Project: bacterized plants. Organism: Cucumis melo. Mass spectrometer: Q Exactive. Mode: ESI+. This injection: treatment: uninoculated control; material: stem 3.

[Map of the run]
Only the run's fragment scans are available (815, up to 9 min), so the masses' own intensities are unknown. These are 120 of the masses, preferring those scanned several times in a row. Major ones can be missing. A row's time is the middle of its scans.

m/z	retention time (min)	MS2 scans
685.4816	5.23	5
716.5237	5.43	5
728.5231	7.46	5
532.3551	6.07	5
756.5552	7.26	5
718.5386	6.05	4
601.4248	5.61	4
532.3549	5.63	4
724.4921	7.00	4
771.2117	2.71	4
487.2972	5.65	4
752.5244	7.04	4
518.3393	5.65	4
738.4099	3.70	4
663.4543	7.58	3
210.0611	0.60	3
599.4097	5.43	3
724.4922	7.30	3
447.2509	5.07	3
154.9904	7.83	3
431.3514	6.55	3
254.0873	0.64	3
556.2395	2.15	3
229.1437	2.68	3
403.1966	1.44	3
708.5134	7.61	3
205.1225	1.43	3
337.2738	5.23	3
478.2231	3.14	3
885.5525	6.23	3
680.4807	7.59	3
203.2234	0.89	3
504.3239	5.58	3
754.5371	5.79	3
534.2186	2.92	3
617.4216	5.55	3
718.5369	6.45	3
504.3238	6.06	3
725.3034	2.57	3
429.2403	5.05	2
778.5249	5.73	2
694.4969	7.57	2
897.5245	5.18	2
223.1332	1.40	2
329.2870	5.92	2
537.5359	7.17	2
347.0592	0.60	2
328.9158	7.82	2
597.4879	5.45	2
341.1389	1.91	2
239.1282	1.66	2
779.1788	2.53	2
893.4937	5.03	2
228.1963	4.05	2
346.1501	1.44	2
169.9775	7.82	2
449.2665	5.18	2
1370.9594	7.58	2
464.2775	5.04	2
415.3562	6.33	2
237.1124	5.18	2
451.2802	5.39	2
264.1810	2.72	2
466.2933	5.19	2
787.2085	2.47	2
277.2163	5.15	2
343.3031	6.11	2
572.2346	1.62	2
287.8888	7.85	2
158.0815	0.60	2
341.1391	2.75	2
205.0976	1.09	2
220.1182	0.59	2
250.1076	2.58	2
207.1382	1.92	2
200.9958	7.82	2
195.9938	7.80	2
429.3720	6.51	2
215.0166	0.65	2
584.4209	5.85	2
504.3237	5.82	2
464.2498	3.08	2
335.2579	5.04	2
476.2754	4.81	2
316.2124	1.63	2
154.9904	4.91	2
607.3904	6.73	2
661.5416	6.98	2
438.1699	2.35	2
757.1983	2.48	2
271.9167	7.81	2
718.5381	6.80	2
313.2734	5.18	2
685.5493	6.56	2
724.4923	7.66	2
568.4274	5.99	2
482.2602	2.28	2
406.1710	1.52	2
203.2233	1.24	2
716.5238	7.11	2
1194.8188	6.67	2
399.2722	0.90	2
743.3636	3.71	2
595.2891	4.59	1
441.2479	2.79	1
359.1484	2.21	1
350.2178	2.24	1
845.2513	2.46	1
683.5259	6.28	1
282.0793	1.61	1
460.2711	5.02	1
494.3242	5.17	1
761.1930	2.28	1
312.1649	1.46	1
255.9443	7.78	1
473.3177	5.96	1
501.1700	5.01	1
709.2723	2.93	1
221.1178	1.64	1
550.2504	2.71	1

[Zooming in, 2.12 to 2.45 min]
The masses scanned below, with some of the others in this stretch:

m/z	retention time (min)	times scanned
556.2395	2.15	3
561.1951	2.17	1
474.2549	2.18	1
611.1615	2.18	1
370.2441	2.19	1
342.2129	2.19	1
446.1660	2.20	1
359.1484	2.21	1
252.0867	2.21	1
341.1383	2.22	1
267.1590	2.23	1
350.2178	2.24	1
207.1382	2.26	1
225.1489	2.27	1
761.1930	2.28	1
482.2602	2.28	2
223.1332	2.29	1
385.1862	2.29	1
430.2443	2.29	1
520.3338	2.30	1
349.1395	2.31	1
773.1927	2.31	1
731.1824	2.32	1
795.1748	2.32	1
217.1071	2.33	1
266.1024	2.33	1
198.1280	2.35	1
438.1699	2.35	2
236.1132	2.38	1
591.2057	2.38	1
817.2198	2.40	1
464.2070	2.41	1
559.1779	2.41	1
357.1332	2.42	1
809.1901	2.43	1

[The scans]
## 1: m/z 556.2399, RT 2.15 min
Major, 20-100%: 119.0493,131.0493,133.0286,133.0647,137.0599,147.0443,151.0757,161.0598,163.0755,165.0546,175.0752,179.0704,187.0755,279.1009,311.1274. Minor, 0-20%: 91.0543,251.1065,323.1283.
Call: Tentatively COc1cc(C(OC2OC(CO)C(O)C(O)C2O)C(CO)Oc2ccc(C=CCO)cc2OC)ccc1O or a related isomer (C26H34O12, [M+NH4]+). Confidence 0.53.
Peak assignments:
91.0543 C7H7+
119.0493 C8H7O+
131.0493 C9H7O+
133.0286 C8H5O2+
133.0647 C9H9O+
137.0599 C8H9O2+
147.0443 C9H7O2+
151.0757 C9H11O2+
161.0598 C10H9O2+
163.0755 C10H11O2+
165.0546 C9H9O3+
175.0752 C11H11O2+
179.0704 C10H11O3+
187.0755 C12H11O2+
251.1065 C17H15O2+
279.1009 C18H15O3+

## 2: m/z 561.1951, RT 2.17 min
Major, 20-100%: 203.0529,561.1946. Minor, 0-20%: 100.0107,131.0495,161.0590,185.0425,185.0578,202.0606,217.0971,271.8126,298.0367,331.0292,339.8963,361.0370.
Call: Comes out with scan 1, and the two masses fit one molecule, C26H34O12, as [M+NH4]+ there and [M+Na]+ here. Tentatively COc1cc(C(OC2OC(CO)C(O)C(O)C2O)C(CO)Oc2ccc(C=CCO)cc2OC)ccc1O or a related isomer (C26H34O12, [M+Na]+). Confidence 0.50.
Chance of each structure for C26H34O12 [M+Na]+:
COc1cc(C(OC2OC(CO)C(O)C(O)C2O)C(CO)Oc2ccc(C=CCO)cc2OC)ccc1O (0.24)
COc1ccc(C(OC2OC(CO)C(O)C(O)C2O)C(CO)Oc2ccc(C=CCO)cc2OC)cc1O (0.03)
other (0.73)
Peak assignments:
131.0495 C9H7O+
161.0590 C10H9O2+
185.0425 C6H10NaO5+
185.0578 C10H10NaO2+
202.0606 C10H11NaO3+•
203.0529 C6H12NaO6+
331.0292 C12H11O11+
361.0370 C11H14NaO12+
561.1946 C26H34NaO12+ (precursor)

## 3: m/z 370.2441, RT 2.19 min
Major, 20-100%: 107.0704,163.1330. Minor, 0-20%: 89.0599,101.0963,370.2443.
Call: Candidate ion formulas, none certain: C16H36NO8+, score 0.87. If right, neutral C16H32O8, [M+NH4]+. If C16H36NO8+: fragment formulas: 163.1330 C8H19O3+, 107.0704 C4H11O3+, 101.0963 C6H13O+, 89.0599 C4H9O2+.

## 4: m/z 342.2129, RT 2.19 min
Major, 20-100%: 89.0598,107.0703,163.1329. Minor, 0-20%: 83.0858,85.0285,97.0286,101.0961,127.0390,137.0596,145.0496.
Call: Likely CCCCOCCOCCOC1OC(CO)C(O)C(O)C1O or a close isomer (C14H28O8, [M+NH4]+). Confidence 0.74. Class: Organooxygen compounds.
Peak assignments:
85.0285 C4H5O2+
89.0598 C4H9O2+
101.0961 C6H13O+
107.0703 C4H11O3+
163.1329 C8H19O3+

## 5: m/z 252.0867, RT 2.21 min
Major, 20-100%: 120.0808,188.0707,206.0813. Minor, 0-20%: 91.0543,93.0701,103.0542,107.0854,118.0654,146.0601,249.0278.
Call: Likely n-carboxyacetyl-d-phenylalanine, O=C(O)CC(=O)NC(Cc1ccccc1)C(=O)O (C12H13NO5, [M+H]+). Confidence 0.75. Class: Carboxylic acids and derivatives.
Chance of each structure for C12H13NO5 [M+H]+:
n-carboxyacetyl-d-phenylalanine, O=C(O)CC(=O)NC(Cc1ccccc1)C(=O)O (0.75)
other (0.25)
Peak assignments:
93.0701 C7H9+
107.0854 C8H11+
118.0654 C8H8N+
120.0808 C8H10N+ phenylalanine immonium
146.0601 C9H8NO+
188.0707 C11H10NO2+ (CH2O2 + H2O lost)
206.0813 C11H12NO3+ (CH2O2 lost)

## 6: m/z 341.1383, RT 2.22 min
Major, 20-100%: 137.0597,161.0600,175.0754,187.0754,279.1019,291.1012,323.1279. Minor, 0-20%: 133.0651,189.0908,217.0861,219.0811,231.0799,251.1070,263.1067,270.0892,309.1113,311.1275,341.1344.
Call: Composition C20H21O5+; not identified further. Confidence 1.00.
Peak assignments:
133.0651 C9H9O+
137.0597 C8H9O2+
161.0600 C10H9O2+
175.0754 C11H11O2+
187.0754 C12H11O2+
189.0908 C12H13O2+
217.0861 C13H13O3+
219.0811 C16H11O+
231.0799 C17H11O+
251.1070 C17H15O2+ (C3H6O3 lost)
263.1067 C18H15O2+ (C2H6O3 lost)
279.1019 C18H15O3+ (C2H6O2 lost)
291.1012 C19H15O3+
309.1113 C19H17O4+ (CH4O lost)
311.1275 C19H19O4+ (CH2O lost)
323.1279 C20H19O4+ (H2O lost)

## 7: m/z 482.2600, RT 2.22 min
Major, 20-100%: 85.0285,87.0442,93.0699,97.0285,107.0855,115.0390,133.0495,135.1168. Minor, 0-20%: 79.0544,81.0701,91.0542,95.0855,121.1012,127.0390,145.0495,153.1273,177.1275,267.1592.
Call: Likely formula C21H36O11 ([M+NH4]+, ion C21H40NO11+). Confidence 0.98. Class: Prenol lipids.
Peak assignments:
79.0544 C6H7+
81.0701 C6H9+
85.0285 C4H5O2+
87.0442 C4H7O2+
91.0542 C7H7+
93.0699 C7H9+
95.0855 C7H11+
97.0285 C5H5O2+
107.0855 C8H11+
115.0390 C5H7O3+
121.1012 C9H13+
127.0390 C6H7O3+
133.0495 C5H9O4+
135.1168 C10H15+
145.0495 C6H9O4+
153.1273 C10H17O+
177.1275 C12H17O+

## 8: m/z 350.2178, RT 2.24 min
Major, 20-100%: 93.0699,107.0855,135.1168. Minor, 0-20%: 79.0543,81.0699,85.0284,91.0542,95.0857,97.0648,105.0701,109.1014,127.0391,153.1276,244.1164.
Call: Likely formula C16H28O7 ([M+NH4]+, ion C16H32NO7+). Confidence 0.99. Class: Prenol lipids.
Chance of each structure for C16H28O7 [M+NH4]+:
CC(C)C1(OC2OC(CO)C(O)C(O)C2O)CC=C(CO)CC1 (0.05)
CC(C)=CCC(O)C(C)=CCOC1OC(CO)C(O)C(O)C1O (0.05)
other (0.90)
Peak assignments:
79.0543 C6H7+
81.0699 C6H9+
85.0284 C4H5O2+
91.0542 C7H7+
93.0699 C7H9+
95.0857 C7H11+
97.0648 C6H9O+
107.0855 C8H11+
109.1014 C8H13+
135.1168 C10H15+
153.1276 C10H17O+

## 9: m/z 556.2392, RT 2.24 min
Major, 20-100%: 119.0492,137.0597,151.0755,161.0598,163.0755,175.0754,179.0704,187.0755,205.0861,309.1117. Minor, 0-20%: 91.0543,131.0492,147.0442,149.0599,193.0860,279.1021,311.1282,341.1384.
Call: Tentatively COc1cc(C(OC2OC(CO)C(O)C(O)C2O)C(CO)Oc2ccc(C=CCO)cc2OC)ccc1O or a related isomer (C26H34O12, [M+NH4]+). Confidence 0.53.
Peak assignments:
91.0543 C7H7+
119.0492 C8H7O+
131.0492 C9H7O+
137.0597 C8H9O2+
147.0442 C9H7O2+
149.0599 C9H9O2+
151.0755 C9H11O2+
161.0598 C10H9O2+
163.0755 C10H11O2+
175.0754 C11H11O2+
179.0704 C10H11O3+
187.0755 C12H11O2+
193.0860 C11H13O3+
205.0861 C12H13O3+
279.1021 C18H15O3+

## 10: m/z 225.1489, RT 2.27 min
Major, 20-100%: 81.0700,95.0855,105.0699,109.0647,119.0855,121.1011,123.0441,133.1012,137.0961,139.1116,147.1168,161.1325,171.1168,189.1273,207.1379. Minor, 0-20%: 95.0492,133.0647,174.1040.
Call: Composition C13H21O3+; not identified further. Confidence 1.00.
Peak assignments:
81.0700 C6H9+
95.0492 C6H7O+
95.0855 C7H11+
105.0699 C8H9+
109.0647 C7H9O+
119.0855 C9H11+
121.1011 C9H13+
123.0441 C7H7O2+
133.1012 C10H13+ (C3H8O3 lost)
137.0961 C9H13O+ (C4H8O2 lost)
139.1116 C9H15O+ (C4H6O2 lost)
147.1168 C11H15+ (C2H6O3 lost)
161.1325 C12H17+ (CH2O2 + H2O lost)
171.1168 C13H15+ (3 H2O lost)
174.1040 C12H14O+•
189.1273 C13H17O+ (2 H2O lost)
207.1379 C13H19O2+ (H2O lost)

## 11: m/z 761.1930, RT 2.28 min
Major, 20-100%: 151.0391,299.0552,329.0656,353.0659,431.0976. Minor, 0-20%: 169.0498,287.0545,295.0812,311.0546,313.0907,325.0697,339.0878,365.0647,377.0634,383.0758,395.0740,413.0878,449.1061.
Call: Likely formula C35H36O19 ([M+H]+, ion C35H37O19+). Confidence 1.00. Class: Flavonoids.
Chance of each structure for C35H36O19 [M+H]+:
COc1cc(C(=O)OCC2OC(OC3C(c4c(O)cc5oc(-c6ccc(O)c(O)c6)cc(=O)c5c4O)OC(CO)C(O)C3O)C(O)C(O)C2O)ccc1O (in silico) (0.16)
COc1cc(C(=O)OCC2OC(Oc3cc4oc(-c5ccc(O)c(O)c5)cc(=O)c4c(O)c3C3OC(CO)C(O)C(O)C3O)C(O)C(O)C2O)ccc1O (in silico) (0.06)
other (0.78)
Peak assignments:
151.0391 C8H7O3+
169.0498 C8H9O4+
295.0812 C14H15O7+
299.0552 C16H11O6+
329.0656 C17H13O7+
353.0659 C19H13O7+
365.0647 C20H13O7+
383.0758 C20H15O8+
413.0878 C21H17O9+
431.0976 C21H19O10+

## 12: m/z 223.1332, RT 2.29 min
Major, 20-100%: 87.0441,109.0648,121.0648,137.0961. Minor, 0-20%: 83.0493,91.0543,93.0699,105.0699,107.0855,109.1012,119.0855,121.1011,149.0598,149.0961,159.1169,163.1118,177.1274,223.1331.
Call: Composition C13H19O3+; not identified further. Confidence 1.00.
Peak assignments:
83.0493 C5H7O+
87.0441 C4H7O2+
91.0543 C7H7+
93.0699 C7H9+
109.0648 C7H9O+
109.1012 C8H13+
119.0855 C9H11+
121.0648 C8H9O+
121.1011 C9H13+
137.0961 C9H13O+ (C4H6O2 lost)
149.0598 C9H9O2+ (C4H10O lost)
149.0961 C10H13O+ (C3H6O2 lost)
159.1169 C12H15+ (CH2O2 + H2O lost)
163.1118 C11H15O+ (C2H4O2 lost)
177.1274 C12H17O+ (CH2O2 lost)
223.1331 C13H19O3+ (precursor)

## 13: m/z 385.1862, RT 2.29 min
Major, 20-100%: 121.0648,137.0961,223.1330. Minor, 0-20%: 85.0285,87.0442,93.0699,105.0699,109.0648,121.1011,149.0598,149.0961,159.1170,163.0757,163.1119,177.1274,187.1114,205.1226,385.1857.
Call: Likely formula C19H28O8 ([M+H]+, ion C19H29O8+). Confidence 0.98.
Chance of each structure for C19H28O8 [M+H]+:
CC1=CC(=O)CC(C)(C)C1C=CC(=O)COC1OC(CO)C(O)C(O)C1O (in silico) (0.10)
Excoecarioside B, CC1C=CC2(O1)C(COC1OC(CO)C(O)C(O)C1O)=CC(=O)CC2(C)C (0.07)
other (0.83)
Peak assignments:
87.0442 C4H7O2+
109.0648 C7H9O+
121.0648 C8H9O+
137.0961 C9H13O+
149.0598 C9H9O2+
149.0961 C10H13O+
159.1170 C12H15+
163.1119 C11H15O+
177.1274 C12H17O+
205.1226 C13H17O2+
223.1330 C13H19O3+
385.1857 C19H29O8+ (precursor)

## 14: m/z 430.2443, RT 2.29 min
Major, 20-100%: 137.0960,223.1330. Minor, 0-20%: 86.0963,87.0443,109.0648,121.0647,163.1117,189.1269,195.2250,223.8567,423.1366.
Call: Best ion formula, uncertain: C21H36NO8+. Confidence 0.66.
Peak assignments:
121.0647 C8H9O+
137.0960 C9H13O+
223.1330 C13H19O3+

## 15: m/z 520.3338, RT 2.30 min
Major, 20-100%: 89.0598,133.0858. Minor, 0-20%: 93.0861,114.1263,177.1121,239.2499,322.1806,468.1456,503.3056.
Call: undecaethylene glycol, OCCOCCOCCOCCOCCOCCOCCOCCOCCOCCOCCO; C22H46O12, [M+NH4]+. No standard was run. Confidence 0.94. Class: Organooxygen compounds.
Chance of each structure for C22H46O12 [M+NH4]+:
undecaethylene glycol, OCCOCCOCCOCCOCCOCCOCCOCCOCCOCCOCCO (0.94)
other (0.06)
Peak assignments:
89.0598 C4H9O2+
133.0858 C6H13O3+
177.1121 C8H17O4+
503.3056 C22H47O12+ (NH3 lost)

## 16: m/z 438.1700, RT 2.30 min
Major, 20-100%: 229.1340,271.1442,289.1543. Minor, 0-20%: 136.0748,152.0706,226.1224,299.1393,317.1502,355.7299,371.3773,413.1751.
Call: Candidate ion formulas, none certain: C20H28N3O6S+, score 0.77. If right, neutral C20H27N3O6S, [M+H]+. If C20H28N3O6S+: assigned ions: 317.1502 C17H21N2O4+, 299.1393 C17H19N2O3+, 289.1543 C16H21N2O3+, 271.1442 C16H19N2O2+, 229.1340 C14H17N2O+, 152.0706 C8H10NO2+, 136.0748 C8H10NO+.

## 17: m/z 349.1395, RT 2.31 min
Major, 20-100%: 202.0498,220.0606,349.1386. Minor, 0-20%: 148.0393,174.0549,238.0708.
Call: Likely formula C17H20N2O6 ([M+H]+, ion C17H21N2O6+). Confidence 0.81.
Peak assignments:
148.0393 C8H6NO2+
174.0549 C10H8NO2+
202.0498 C11H8NO3+
220.0606 C11H10NO4+
238.0708 C11H12NO5+
349.1386 C17H21N2O6+ (precursor)

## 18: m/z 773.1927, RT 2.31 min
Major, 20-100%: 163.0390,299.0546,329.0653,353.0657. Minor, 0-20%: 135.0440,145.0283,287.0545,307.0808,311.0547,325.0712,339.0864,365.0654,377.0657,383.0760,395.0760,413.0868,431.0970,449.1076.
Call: Likely formula C36H36O19 ([M+H]+, ion C36H37O19+). Confidence 1.00. Class: Flavonoids.
Chance of each structure for C36H36O19 [M+H]+:
O=C(C=Cc1ccc(O)c(O)c1)OCC1OC(OC2C(c3c(O)cc4oc(-c5ccc(O)c(O)c5)cc(=O)c4c3O)OC(CO)C(O)C2O)C(O)C(O)C1O (in silico) (0.14)
O=C(C=Cc1ccc(O)c(O)c1)OCC1OC(Oc2cc3oc(-c4ccc(O)c(O)c4)cc(=O)c3c(O)c2C2OC(CO)C(O)C(O)C2O)C(O)C(O)C1O (in silico) (0.06)
other (0.80)
Peak assignments:
145.0283 C9H5O2+
163.0390 C9H7O3+
287.0545 C15H11O6+
299.0546 C16H11O6+
307.0808 C15H15O7+
329.0653 C17H13O7+
353.0657 C19H13O7+
383.0760 C20H15O8+
395.0760 C21H15O8+
413.0868 C21H17O9+
431.0970 C21H19O10+
449.1076 C21H21O11+

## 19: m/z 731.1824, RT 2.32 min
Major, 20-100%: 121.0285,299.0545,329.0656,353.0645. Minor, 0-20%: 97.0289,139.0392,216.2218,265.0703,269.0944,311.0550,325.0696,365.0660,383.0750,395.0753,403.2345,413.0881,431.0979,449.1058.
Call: Likely formula C34H34O18 ([M+H]+, ion C34H35O18+). Confidence 1.00. Class: Flavonoids.
Peak assignments:
121.0285 C7H5O2+
139.0392 C7H7O3+
265.0703 C13H13O6+
299.0545 C16H11O6+
311.0550 C17H11O6+
329.0656 C17H13O7+
383.0750 C20H15O8+
395.0753 C21H15O8+
413.0881 C21H17O9+
431.0979 C21H19O10+

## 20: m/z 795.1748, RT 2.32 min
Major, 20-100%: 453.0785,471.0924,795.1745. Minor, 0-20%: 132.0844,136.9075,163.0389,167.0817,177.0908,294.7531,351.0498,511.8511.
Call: Appears at about the same time as scan 18, and the two masses fit one molecule, C36H36O19, as [M+H]+ there and [M+Na]+ here. That would make the ion C36H36NaO19+.
Chance of each structure for C36H36O19 [M+Na]+:
O=C(C=Cc1ccc(O)c(O)c1)OCC1OC(OC2C(c3c(O)cc4oc(-c5ccc(O)c(O)c5)cc(=O)c4c3O)OC(CO)C(O)C2O)C(O)C(O)C1O (in silico) (0.11)
O=C(C=Cc1ccc(OC2OC(CO)C(O)C(O)C2O)c(O)c1)OC1C(c2c(O)cc3oc(-c4ccc(O)c(O)c4)cc(=O)c3c2O)OC(CO)C(O)C1O (0.06)
other (0.83)
Peak assignments:
163.0389 C9H7O3+
177.0908 C11H13O2+
351.0498 C19H11O7+
453.0785 C21H18NaO10+
471.0924 C23H19O11+
795.1745 C36H36NaO19+ (precursor)

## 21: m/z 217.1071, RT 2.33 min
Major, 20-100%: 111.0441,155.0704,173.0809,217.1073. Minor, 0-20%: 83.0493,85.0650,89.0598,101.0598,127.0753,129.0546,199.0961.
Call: Tentatively Lactone G (AA-DEG), O=C1CCCCC(=O)OCCOCCO1 (C10H16O5, [M+H]+). Confidence 0.62.
Chance of each structure for C10H16O5 [M+H]+:
Lactone G (AA-DEG), O=C1CCCCC(=O)OCCOCCO1 (0.62)
other (0.38)
Peak assignments:
83.0493 C5H7O+
89.0598 C4H9O2+
101.0598 C5H9O2+
111.0441 C6H7O2+
127.0753 C7H11O2+ (C3H6O3 lost)
129.0546 C6H9O3+ (C4H8O2 lost)
155.0704 C8H11O3+ (C2H6O2 lost)
173.0809 C8H13O4+ (C2H4O lost)
199.0961 C10H15O4+ (H2O lost)
217.1073 C10H17O5+ (precursor)

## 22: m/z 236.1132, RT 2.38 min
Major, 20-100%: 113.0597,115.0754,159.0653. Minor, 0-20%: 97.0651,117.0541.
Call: Likely formula C9H14O6 ([M+NH4]+, ion C9H18NO6+). Confidence 0.86.
Chance of each structure for C9H14O6 [M+NH4]+:
triacetin, CC(=O)OCC(COC(C)=O)OC(C)=O (0.22)
other (0.78)
Peak assignments:
97.0651 C6H9O+
113.0597 C6H9O2+
115.0754 C6H11O2+
159.0653 C7H11O4+ (C2H7NO2 lost)

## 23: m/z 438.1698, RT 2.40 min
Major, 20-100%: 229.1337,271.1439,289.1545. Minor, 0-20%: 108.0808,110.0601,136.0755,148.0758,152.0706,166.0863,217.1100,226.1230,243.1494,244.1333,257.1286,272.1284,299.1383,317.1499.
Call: Candidate ion formulas, none certain: C20H28N3O6S+, score 0.77. If right, neutral C20H27N3O6S, [M+H]+. If C20H28N3O6S+: fragment formulas: 317.1499 C17H21N2O4+, 299.1383 C17H19N2O3+, 289.1545 C16H21N2O3+, 271.1439 C16H19N2O2+, 229.1337 C14H17N2O+, 166.0863 C9H12NO2+, 152.0706 C8H10NO2+, 136.0755 C8H10NO+.

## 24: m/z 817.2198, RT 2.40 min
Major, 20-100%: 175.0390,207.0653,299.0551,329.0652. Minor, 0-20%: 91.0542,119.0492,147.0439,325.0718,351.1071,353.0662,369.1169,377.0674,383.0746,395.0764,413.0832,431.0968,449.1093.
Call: Tentatively 7-O-(6-sinapoylglucosyl)isoorientin, COc1cc(C=CC(=O)OCC2OC(Oc3cc4oc(-c5ccc(O)c(O)c5)cc(=O)c4c(O)c3C3OC(CO)C(O)C(O)C3O)C(O)C(O)C2O)cc(OC)c1O or a related isomer (C38H40O20, [M+H]+). Confidence 0.53. Class: Flavonoids.
Chance of each structure for C38H40O20 [M+H]+:
7-O-(6-sinapoylglucosyl)isoorientin, COc1cc(C=CC(=O)OCC2OC(Oc3cc4oc(-c5ccc(O)c(O)c5)cc(=O)c4c(O)c3C3OC(CO)C(O)C(O)C3O)C(O)C(O)C2O)cc(OC)c1O (0.27)
other (0.73)
Peak assignments:
91.0542 C7H7+
119.0492 C8H7O+
147.0439 C9H7O2+
175.0390 C10H7O3+
207.0653 C11H11O4+
299.0551 C16H11O6+
329.0652 C17H13O7+
351.1071 C17H19O8+
353.0662 C19H13O7+
395.0764 C21H15O8+
431.0968 C21H19O10+
449.1093 C21H21O11+

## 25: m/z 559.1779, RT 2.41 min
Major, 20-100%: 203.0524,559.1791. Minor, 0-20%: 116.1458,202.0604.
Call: Likely formula C26H32O12 ([M+Na]+, ion C26H32NaO12+). A better scan would help confirm this. Confidence 0.91.
Peak assignments:
202.0604 C10H11NaO3+•
203.0524 C6H12NaO6+
559.1791 C26H32NaO12+ (precursor)

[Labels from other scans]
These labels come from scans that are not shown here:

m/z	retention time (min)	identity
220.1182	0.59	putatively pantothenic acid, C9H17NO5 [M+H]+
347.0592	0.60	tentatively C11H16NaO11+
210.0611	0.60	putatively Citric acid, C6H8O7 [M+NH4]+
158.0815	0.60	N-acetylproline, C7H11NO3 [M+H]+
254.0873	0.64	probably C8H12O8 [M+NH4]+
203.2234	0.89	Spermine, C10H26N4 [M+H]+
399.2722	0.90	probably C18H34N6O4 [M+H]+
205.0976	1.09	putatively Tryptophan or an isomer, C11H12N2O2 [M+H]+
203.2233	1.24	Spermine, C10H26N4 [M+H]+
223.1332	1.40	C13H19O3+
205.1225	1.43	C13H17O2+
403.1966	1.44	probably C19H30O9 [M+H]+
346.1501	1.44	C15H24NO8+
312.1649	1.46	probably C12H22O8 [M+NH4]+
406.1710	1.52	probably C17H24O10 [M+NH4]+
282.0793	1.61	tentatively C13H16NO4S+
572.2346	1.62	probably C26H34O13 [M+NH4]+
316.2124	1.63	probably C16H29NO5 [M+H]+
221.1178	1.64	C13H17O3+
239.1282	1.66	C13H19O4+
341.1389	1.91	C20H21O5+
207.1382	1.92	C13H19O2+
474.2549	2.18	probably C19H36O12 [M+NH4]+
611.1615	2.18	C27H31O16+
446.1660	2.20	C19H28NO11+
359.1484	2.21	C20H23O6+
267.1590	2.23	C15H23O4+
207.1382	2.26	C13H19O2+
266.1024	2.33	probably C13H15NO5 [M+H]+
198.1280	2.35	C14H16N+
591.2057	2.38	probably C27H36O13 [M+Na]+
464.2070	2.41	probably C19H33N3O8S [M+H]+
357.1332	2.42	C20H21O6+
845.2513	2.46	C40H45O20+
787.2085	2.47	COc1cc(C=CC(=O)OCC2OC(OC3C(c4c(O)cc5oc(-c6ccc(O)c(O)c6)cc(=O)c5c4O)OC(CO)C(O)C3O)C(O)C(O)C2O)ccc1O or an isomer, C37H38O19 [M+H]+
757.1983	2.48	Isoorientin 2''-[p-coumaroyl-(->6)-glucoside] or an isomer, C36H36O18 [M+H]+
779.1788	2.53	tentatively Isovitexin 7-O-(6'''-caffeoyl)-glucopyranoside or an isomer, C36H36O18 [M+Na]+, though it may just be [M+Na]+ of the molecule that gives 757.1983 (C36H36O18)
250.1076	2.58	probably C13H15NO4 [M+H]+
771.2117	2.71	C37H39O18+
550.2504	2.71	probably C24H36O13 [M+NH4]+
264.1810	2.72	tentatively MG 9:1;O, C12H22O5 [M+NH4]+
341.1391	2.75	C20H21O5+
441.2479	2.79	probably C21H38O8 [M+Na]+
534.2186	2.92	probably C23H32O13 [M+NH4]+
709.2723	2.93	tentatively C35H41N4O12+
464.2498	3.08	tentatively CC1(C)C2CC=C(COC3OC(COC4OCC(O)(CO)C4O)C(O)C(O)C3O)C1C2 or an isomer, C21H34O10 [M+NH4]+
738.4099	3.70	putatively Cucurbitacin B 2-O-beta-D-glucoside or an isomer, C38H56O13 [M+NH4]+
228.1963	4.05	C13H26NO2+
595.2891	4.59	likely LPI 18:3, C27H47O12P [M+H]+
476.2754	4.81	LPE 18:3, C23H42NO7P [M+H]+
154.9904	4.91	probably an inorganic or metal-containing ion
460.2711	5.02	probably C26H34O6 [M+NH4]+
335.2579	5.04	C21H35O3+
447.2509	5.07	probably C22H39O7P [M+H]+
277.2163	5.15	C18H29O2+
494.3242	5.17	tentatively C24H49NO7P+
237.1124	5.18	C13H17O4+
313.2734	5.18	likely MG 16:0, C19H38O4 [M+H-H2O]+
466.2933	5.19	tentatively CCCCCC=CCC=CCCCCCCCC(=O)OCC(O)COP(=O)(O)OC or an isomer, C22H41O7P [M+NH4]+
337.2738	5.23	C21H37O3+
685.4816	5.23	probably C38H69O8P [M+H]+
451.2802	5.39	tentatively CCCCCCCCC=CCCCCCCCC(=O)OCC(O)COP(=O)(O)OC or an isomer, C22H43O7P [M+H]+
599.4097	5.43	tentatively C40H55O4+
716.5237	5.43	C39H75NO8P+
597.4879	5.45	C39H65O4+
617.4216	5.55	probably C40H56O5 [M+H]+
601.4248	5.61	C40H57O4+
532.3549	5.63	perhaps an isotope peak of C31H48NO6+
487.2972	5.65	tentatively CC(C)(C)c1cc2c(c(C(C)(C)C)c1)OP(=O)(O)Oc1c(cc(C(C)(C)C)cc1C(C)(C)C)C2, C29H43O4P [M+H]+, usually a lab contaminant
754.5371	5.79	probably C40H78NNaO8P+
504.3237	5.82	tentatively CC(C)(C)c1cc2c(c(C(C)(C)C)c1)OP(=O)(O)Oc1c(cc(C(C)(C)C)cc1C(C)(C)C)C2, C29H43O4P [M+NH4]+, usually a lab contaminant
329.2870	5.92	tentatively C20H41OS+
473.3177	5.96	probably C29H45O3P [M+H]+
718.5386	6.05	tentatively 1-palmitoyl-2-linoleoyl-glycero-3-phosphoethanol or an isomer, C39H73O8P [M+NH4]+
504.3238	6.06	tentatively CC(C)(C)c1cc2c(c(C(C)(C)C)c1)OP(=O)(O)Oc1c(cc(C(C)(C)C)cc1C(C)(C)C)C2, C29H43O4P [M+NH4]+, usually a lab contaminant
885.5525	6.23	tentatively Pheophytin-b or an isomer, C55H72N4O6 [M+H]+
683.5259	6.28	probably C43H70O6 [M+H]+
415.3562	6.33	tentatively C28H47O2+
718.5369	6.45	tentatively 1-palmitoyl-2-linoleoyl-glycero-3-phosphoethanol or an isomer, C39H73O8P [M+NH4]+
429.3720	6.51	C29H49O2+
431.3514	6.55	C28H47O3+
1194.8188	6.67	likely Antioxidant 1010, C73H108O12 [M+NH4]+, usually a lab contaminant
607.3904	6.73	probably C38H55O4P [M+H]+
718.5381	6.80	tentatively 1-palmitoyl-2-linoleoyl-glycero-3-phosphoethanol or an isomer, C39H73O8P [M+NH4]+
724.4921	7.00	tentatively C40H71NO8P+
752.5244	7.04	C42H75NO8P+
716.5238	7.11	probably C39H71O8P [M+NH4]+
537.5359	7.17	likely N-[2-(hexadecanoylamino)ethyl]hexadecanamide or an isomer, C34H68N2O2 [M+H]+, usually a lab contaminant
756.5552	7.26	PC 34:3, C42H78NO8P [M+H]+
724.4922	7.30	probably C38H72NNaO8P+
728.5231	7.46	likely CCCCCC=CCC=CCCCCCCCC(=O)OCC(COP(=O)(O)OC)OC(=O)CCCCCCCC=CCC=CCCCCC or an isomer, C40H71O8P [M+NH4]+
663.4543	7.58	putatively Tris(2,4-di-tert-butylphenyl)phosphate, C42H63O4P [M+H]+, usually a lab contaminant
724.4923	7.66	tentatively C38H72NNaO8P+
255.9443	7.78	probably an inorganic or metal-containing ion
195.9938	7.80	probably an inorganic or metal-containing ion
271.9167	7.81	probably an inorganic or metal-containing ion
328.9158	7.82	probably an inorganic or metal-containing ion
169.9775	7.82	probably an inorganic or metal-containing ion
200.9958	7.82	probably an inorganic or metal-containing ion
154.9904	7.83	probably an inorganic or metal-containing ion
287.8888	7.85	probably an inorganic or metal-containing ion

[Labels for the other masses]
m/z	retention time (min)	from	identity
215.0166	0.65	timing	probably [M+Na]+ of the molecule that gives 210.0611 (putatively Citric acid)
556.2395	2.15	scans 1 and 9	tentatively COc1cc(C(OC2OC(CO)C(O)C(O)C2O)C(CO)Oc2ccc(C=CCO)cc2OC)ccc1O or an isomer, C26H34O12 [M+NH4]+
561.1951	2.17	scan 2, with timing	probably [M+Na]+ of the molecule that gives 556.2395 (C26H34O12)
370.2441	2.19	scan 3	unknown
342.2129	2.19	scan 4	likely CCCCOCCOCCOC1OC(CO)C(O)C(O)C1O or an isomer, C14H28O8 [M+NH4]+, usually a lab contaminant
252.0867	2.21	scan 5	likely n-carboxyacetyl-d-phenylalanine, C12H13NO5 [M+H]+
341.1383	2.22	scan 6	C20H21O5+
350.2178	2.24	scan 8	probably C16H28O7 [M+NH4]+
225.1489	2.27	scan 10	C13H21O3+
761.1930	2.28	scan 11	probably C35H36O19 [M+H]+
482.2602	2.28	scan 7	probably C21H36O11 [M+NH4]+
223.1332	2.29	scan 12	C13H19O3+
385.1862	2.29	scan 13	probably C19H28O8 [M+H]+
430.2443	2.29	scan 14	tentatively C21H36NO8+
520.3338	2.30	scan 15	undecaethylene glycol, C22H46O12 [M+NH4]+, usually a lab contaminant
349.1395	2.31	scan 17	probably C17H20N2O6 [M+H]+
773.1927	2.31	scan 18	probably C36H36O19 [M+H]+
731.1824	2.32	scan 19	probably C34H34O18 [M+H]+
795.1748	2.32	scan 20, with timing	probably [M+Na]+ of the molecule that gives 773.1927 (C36H36O19)
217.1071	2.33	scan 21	tentatively Lactone G (AA-DEG), C10H16O5 [M+H]+, usually a lab contaminant
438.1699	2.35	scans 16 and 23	unknown
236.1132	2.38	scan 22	probably C9H14O6 [M+NH4]+
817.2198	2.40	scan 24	tentatively 7-O-(6-sinapoylglucosyl)isoorientin or an isomer, C38H40O20 [M+H]+
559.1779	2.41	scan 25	probably C26H32O12 [M+Na]+
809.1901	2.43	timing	probably [M+Na]+ of the molecule that gives 787.2085 (C37H38O19)
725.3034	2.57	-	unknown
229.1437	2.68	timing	probably [M+H-H2O]+ of the molecule that gives 264.1810 (tentatively MG 9:1;O)
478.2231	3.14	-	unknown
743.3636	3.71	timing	probably [M+Na]+ of the molecule that gives 738.4099 (putatively Cucurbitacin B 2-O-beta-D-glucoside or an isomer)
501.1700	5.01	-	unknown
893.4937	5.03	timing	probably [2M+H]+ of the molecule that gives 447.2509 (C22H39O7P)
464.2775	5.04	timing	probably [M+NH4]+ of the molecule that gives 447.2509 (C22H39O7P)
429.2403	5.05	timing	probably [M+H-H2O]+ of the molecule that gives 447.2509 (C22H39O7P)
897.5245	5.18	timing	probably [2M+H]+ of the molecule that gives 466.2933 (tentatively CCCCCC=CCC=CCCCCCCCC(=O)OCC(O)COP(=O)(O)OC or an isomer)
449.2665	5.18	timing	probably [M+H]+ of the molecule that gives 466.2933 (tentatively CCCCCC=CCC=CCCCCCCCC(=O)OCC(O)COP(=O)(O)OC or an isomer)
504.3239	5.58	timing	probably [M+NH4]+ of the molecule that gives 487.2972 (C29H43O4P), usually a lab contaminant
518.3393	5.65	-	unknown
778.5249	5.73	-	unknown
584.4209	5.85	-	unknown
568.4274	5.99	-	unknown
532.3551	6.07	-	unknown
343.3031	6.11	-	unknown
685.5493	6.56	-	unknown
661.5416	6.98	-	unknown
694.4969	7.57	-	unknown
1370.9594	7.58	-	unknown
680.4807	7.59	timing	probably [M+NH4]+ of the molecule that gives 663.4543 (putatively Tris(2,4-di-tert-butylphenyl)phosphate), usually a lab contaminant
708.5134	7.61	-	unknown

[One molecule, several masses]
- At 0.60 min, 2 masses probably come from one molecule, putatively Citric acid (C6H8O7): 210.0611 [M+NH4]+ and 215.0166 [M+Na]+.
- At 2.15 min, 2 masses probably come from one molecule, tentatively COc1cc(C(OC2OC(CO)C(O)C(O)C2O)C(CO)Oc2ccc(C=CCO)cc2OC)ccc1O or an isomer (C26H34O12): 556.2395 [M+NH4]+ and 561.1951 [M+Na]+.
- At 2.31 min, 2 masses probably come from one molecule, C36H36O19: 773.1927 [M+H]+ and 795.1748 [M+Na]+.
- At 2.47 min, 2 masses probably come from one molecule, COc1cc(C=CC(=O)OCC2OC(OC3C(c4c(O)cc5oc(-c6ccc(O)c(O)c6)cc(=O)c5c4O)OC(CO)C(O)C3O)C(O)C(O)C2O)ccc1O or an isomer (C37H38O19): 787.2085 [M+H]+ and 809.1901 [M+Na]+.
- At 2.72 min, 2 masses probably come from one molecule, tentatively MG 9:1;O (C12H22O5): 264.1810 [M+NH4]+ and 229.1437 [M+H-H2O]+.
- At 3.70 min, 2 masses probably come from one molecule, putatively Cucurbitacin B 2-O-beta-D-glucoside or an isomer (C38H56O13): 738.4099 [M+NH4]+ and 743.3636 [M+Na]+.
- At 5.07 min, 4 masses probably come from one molecule, C22H39O7P: 447.2509 [M+H]+, 464.2775 [M+NH4]+, 429.2403 [M+H-H2O]+ and 893.4937 [2M+H]+.
- At 5.19 min, 3 masses probably come from one molecule, tentatively CCCCCC=CCC=CCCCCCCCC(=O)OCC(O)COP(=O)(O)OC or an isomer (C22H41O7P): 466.2933 [M+NH4]+, 449.2665 [M+H]+ and 897.5245 [2M+H]+.
- At 5.65 min, 2 masses probably come from one molecule, tentatively CC(C)(C)c1cc2c(c(C(C)(C)C)c1)OP(=O)(O)Oc1c(cc(C(C)(C)C)cc1C(C)(C)C)C2 (C29H43O4P), usually a lab contaminant: 487.2972 [M+H]+ and 504.3239 [M+NH4]+.
- At 7.58 min, 2 masses probably come from one molecule, putatively Tris(2,4-di-tert-butylphenyl)phosphate (C42H63O4P), usually a lab contaminant: 663.4543 [M+H]+ and 680.4807 [M+NH4]+.